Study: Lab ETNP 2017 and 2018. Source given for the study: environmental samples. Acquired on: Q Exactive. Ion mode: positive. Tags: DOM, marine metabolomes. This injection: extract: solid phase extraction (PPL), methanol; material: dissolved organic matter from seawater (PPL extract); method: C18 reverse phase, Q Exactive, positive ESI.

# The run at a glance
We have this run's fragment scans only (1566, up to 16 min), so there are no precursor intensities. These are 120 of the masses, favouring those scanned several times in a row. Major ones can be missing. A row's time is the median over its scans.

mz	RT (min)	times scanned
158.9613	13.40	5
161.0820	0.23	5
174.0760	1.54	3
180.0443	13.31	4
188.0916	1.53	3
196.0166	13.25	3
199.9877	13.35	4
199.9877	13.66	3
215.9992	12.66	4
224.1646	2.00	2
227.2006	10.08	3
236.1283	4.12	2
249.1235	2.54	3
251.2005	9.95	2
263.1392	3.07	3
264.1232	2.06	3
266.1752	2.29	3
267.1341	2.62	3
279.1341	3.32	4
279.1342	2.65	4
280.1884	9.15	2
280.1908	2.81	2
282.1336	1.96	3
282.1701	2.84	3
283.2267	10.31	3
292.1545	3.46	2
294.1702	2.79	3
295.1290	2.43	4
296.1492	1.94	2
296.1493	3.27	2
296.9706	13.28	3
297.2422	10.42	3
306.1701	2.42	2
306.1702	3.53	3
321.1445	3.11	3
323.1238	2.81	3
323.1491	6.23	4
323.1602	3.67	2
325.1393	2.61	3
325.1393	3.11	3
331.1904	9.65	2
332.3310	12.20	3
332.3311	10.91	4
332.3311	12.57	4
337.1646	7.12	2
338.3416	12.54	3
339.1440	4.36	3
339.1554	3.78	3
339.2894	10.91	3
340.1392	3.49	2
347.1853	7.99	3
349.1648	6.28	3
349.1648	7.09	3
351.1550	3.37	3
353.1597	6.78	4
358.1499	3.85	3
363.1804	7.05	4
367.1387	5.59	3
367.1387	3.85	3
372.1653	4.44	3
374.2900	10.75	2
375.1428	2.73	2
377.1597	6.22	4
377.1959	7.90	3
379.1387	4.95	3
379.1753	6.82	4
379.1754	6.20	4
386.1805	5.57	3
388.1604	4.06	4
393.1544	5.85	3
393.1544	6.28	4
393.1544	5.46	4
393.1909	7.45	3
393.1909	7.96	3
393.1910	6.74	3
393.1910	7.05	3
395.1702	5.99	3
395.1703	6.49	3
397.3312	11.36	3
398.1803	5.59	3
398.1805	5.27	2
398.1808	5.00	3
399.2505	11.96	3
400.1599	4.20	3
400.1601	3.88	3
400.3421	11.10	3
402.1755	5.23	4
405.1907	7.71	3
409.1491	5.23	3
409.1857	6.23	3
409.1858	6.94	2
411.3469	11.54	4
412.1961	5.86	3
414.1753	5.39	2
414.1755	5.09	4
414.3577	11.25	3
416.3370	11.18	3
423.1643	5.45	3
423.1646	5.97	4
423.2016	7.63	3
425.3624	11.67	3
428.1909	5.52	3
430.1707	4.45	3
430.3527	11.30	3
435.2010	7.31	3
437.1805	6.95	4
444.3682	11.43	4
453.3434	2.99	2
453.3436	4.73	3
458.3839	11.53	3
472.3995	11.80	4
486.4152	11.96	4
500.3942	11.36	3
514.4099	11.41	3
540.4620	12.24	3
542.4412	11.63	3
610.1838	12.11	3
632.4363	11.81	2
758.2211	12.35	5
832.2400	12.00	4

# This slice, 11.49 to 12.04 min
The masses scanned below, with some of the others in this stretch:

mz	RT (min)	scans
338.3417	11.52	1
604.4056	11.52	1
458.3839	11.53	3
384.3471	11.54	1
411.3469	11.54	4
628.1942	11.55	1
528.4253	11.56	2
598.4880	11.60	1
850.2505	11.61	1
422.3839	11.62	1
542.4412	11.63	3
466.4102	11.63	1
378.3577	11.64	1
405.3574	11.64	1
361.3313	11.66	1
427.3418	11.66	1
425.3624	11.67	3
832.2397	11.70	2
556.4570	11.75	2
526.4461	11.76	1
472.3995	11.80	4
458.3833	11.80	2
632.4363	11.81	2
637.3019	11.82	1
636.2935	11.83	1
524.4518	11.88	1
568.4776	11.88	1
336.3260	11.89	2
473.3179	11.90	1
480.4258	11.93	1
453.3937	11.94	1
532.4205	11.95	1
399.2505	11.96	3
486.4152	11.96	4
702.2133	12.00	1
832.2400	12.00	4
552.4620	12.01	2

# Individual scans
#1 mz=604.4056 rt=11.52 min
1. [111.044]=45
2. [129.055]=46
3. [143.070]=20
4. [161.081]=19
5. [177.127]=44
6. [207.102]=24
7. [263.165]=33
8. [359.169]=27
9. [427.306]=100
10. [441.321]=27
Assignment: Tentative composition C32H54N5O6+. This spectrum alone may not be enough to confirm it.
Assigned peaks: 111.044 = C6H7O2+; 129.055 = C6H9O3+; 143.070 = C7H11O3+; 161.081 = C7H13O4+; 177.127 = C12H17O+; 207.102 = C12H15O3+; 263.165 = C16H23O3+; 441.321 = C25H45O6+

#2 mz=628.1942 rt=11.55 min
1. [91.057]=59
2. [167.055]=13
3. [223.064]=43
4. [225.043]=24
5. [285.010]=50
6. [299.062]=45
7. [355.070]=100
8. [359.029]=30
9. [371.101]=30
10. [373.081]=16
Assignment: Reads as siloxane background ion.

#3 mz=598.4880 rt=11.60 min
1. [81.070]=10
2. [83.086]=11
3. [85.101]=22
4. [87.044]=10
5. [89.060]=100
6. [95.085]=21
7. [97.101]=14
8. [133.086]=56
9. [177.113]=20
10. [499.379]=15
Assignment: Tentatively CCCCCCCCCCCCCCCOCCOCCOCCOCCOCCOCCOCCOCCO or a related isomer (C31H64O9, [M+NH4]+). Likely class: Organooxygen compounds.
Assigned peaks: 81.070 = C6H9+; 83.086 = C6H11+; 85.101 = C6H13+; 87.044 = C4H7O2+; 95.085 = C7H11+; 97.101 = C7H13+

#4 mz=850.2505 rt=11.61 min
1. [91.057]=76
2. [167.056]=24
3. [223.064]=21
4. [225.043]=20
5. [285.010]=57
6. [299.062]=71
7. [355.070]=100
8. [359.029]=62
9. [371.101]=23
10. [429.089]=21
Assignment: Reads as siloxane background ion.

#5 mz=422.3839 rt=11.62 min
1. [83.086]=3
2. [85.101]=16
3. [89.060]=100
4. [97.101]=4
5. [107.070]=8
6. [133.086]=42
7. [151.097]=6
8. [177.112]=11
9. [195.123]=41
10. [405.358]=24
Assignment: Tentatively 2-[2-[2-(2-pentadecoxyethoxy)ethoxy]ethoxy]ethanol, CCCCCCCCCCCCCCCOCCOCCOCCOCCO or a related isomer (C23H48O5, [M+NH4]+). Likely class: Organooxygen compounds.
Assigned peaks: 85.101 = C6H13+; 107.070 = C4H11O3+; 151.097 = C6H15O4+; 195.123 = C8H19O5+; 405.358 = C23H49O5+

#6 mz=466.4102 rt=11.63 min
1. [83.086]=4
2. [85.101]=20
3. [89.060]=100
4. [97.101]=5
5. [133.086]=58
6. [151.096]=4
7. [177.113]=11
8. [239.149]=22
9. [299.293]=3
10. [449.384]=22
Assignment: Tentatively CCCCCCCCCCCCCCCOCCOCCOCCOCCOCCO or a related isomer (C25H52O6, [M+NH4]+). Likely class: Organooxygen compounds.
Assigned peaks: 83.086 = C6H11+; 85.101 = C6H13+; 97.101 = C7H13+; 239.149 = C10H23O6+; 449.384 = C25H53O6+

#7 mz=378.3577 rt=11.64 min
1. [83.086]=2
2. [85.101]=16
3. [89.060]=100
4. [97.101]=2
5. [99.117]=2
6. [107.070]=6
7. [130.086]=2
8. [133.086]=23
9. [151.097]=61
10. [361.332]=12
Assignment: Tentatively 2-[2-(2-pentadecoxyethoxy)ethoxy]ethanol, CCCCCCCCCCCCCCCOCCOCCOCCO or a related isomer (C21H44O4, [M+NH4]+). Likely class: Organooxygen compounds.
Assigned peaks: 85.101 = C6H13+; 107.070 = C4H11O3+; 151.097 = C6H15O4+; 361.332 = C21H45O4+

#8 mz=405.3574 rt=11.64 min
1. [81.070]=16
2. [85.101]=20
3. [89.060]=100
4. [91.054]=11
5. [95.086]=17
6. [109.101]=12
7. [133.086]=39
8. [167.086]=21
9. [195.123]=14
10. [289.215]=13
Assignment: Elutes with scan 5, and the two masses fit one molecule, C23H48O5, as [M+NH4]+ there and [M+H]+ here. So this ion is probably C23H49O5+.
Assigned peaks: 81.070 = C6H9+; 85.101 = C6H13+; 91.054 = C7H7+; 95.086 = C7H11+; 109.101 = C8H13+; 195.123 = C8H19O5+
Possible structures for C23H48O5 [M+H]+ (probability): 2-[2-[2-(2-pentadecoxyethoxy)ethoxy]ethoxy]ethanol, CCCCCCCCCCCCCCCOCCOCCOCCOCCO 0.44; CC(C)CCCC(C)CCCC(C)CCOCCOCCOCCOCCO 0.06; not listed 0.50

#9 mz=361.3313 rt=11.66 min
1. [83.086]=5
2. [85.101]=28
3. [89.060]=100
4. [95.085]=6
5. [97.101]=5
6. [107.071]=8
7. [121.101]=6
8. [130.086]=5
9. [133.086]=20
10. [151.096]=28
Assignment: Elutes with scan 7, and the two masses fit one molecule, C21H44O4, as [M+NH4]+ there and [M+H]+ here. Likely 2-[2-(2-pentadecoxyethoxy)ethoxy]ethanol, CCCCCCCCCCCCCCCOCCOCCOCCO or a close isomer (C21H44O4, [M+H]+). Likely class: Organooxygen compounds.
Assigned peaks: 83.086 = C6H11+; 85.101 = C6H13+; 95.085 = C7H11+; 97.101 = C7H13+; 107.071 = C4H11O3+; 121.101 = C9H13+; 151.096 = C6H15O4+

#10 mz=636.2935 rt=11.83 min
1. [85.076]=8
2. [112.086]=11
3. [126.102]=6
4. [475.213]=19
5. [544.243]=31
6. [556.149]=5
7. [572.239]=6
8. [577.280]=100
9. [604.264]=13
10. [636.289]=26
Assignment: Fragments with one fitting formula: 126.102 C6H12N3+, 85.076 C4H9N2+. Formula: undetermined. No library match.

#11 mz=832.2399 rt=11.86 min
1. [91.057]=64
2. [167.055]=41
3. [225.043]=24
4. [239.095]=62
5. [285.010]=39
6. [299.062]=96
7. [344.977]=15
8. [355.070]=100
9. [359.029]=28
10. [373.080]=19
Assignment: Reads as siloxane background ion.

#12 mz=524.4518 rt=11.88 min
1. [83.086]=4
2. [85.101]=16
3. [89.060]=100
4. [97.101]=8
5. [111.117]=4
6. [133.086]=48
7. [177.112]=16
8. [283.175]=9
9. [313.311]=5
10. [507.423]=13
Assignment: Tentatively CCCCCCCCCCCCCCCCOCCOCCOCCOCCOCCOCCO or a related isomer (C28H58O7, [M+NH4]+). Likely class: Organooxygen compounds.
Assigned peaks: 83.086 = C6H11+; 85.101 = C6H13+; 97.101 = C7H13+; 283.175 = C12H27O7+

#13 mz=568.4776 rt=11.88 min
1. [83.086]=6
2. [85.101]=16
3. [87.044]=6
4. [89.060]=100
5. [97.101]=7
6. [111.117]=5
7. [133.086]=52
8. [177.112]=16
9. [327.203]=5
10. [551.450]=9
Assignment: Tentatively CCCCCCCCCCCCCCCCOCCOCCOCCOCCOCCOCCOCCO or a related isomer (C30H62O8, [M+NH4]+). Likely class: Organooxygen compounds.
Assigned peaks: 83.086 = C6H11+; 85.101 = C6H13+; 87.044 = C4H7O2+; 97.101 = C7H13+; 111.117 = C8H15+

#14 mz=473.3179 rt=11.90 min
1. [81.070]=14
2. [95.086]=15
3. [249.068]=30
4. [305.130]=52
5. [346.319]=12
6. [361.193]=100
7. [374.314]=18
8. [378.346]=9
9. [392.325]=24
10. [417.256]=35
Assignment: Tentative composition C29H46O3P+. Another ion of the same compound would help confirm this.
Assigned peaks: 81.070 = C6H9+; 95.086 = C7H11+; 249.068 = C13H14O3P+; 305.130 = C17H22O3P+; 361.193 = C21H30O3P+; 417.256 = C25H38O3P+

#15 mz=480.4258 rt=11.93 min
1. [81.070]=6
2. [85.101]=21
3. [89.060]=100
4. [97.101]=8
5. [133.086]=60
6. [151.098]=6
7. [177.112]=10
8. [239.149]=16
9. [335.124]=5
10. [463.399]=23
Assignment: Tentatively 2-[2-[2-[2-(2-hexadecoxyethoxy)ethoxy]ethoxy]ethoxy]ethanol, CCCCCCCCCCCCCCCCOCCOCCOCCOCCOCCO or a related isomer (C26H54O6, [M+NH4]+). Likely class: Organooxygen compounds.
Assigned peaks: 81.070 = C6H9+; 85.101 = C6H13+; 97.101 = C7H13+; 151.098 = C6H15O4+; 239.149 = C10H23O6+; 463.399 = C26H55O6+

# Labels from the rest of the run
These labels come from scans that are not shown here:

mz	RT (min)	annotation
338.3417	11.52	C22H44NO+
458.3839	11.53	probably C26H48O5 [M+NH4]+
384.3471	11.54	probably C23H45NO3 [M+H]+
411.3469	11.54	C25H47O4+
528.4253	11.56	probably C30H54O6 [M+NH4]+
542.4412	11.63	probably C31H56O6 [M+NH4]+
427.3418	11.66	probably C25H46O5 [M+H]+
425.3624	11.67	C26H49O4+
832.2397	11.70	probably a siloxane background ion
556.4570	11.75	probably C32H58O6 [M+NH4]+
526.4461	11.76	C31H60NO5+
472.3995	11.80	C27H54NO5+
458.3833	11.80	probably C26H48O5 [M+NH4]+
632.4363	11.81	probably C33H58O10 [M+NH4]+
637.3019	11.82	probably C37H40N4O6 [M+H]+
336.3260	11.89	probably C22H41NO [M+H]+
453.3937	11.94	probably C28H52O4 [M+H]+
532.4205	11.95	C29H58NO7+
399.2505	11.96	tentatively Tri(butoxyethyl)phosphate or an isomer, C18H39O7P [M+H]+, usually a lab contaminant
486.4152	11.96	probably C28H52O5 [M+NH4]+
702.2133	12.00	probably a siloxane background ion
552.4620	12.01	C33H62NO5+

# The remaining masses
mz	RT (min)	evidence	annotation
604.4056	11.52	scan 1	tentatively C32H54N5O6+
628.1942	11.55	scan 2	probably a siloxane background ion
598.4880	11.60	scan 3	tentatively CCCCCCCCCCCCCCCOCCOCCOCCOCCOCCOCCOCCOCCO or an isomer, C31H64O9 [M+NH4]+, usually a lab contaminant
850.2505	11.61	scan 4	probably a siloxane background ion
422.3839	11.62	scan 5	tentatively 2-[2-[2-(2-pentadecoxyethoxy)ethoxy]ethoxy]ethanol or an isomer, C23H48O5 [M+NH4]+, usually a lab contaminant
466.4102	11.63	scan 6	tentatively CCCCCCCCCCCCCCCOCCOCCOCCOCCOCCO or an isomer, C25H52O6 [M+NH4]+, usually a lab contaminant
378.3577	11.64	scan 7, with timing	probably [M+NH4]+ of the molecule that gives 361.3313 (likely 2-[2-(2-pentadecoxyethoxy)ethoxy]ethanol or an isomer), usually a lab contaminant
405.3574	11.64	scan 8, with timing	probably [M+H]+ of the molecule that gives 422.3839 (C23H48O5), usually a lab contaminant
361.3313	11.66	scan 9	likely 2-[2-(2-pentadecoxyethoxy)ethoxy]ethanol or an isomer, C21H44O4 [M+H]+, usually a lab contaminant
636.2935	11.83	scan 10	no label
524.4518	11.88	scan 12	tentatively CCCCCCCCCCCCCCCCOCCOCCOCCOCCOCCOCCO or an isomer, C28H58O7 [M+NH4]+, usually a lab contaminant
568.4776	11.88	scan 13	tentatively CCCCCCCCCCCCCCCCOCCOCCOCCOCCOCCOCCOCCO or an isomer, C30H62O8 [M+NH4]+, usually a lab contaminant
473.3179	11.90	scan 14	tentatively C29H46O3P+
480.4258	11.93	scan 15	tentatively 2-[2-[2-[2-(2-hexadecoxyethoxy)ethoxy]ethoxy]ethoxy]ethanol or an isomer, C26H54O6 [M+NH4]+, usually a lab contaminant
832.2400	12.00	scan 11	probably a siloxane background ion

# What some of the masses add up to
- At 11.62 min, 2 masses probably come from one molecule, tentatively 2-[2-[2-(2-pentadecoxyethoxy)ethoxy]ethoxy]ethanol or an isomer (C23H48O5), usually a lab contaminant: 422.3839 [M+NH4]+ and 405.3574 [M+H]+.
- At 11.66 min, 2 masses probably come from one molecule, likely 2-[2-(2-pentadecoxyethoxy)ethoxy]ethanol or an isomer (C21H44O4), usually a lab contaminant: 361.3313 [M+H]+ and 378.3577 [M+NH4]+.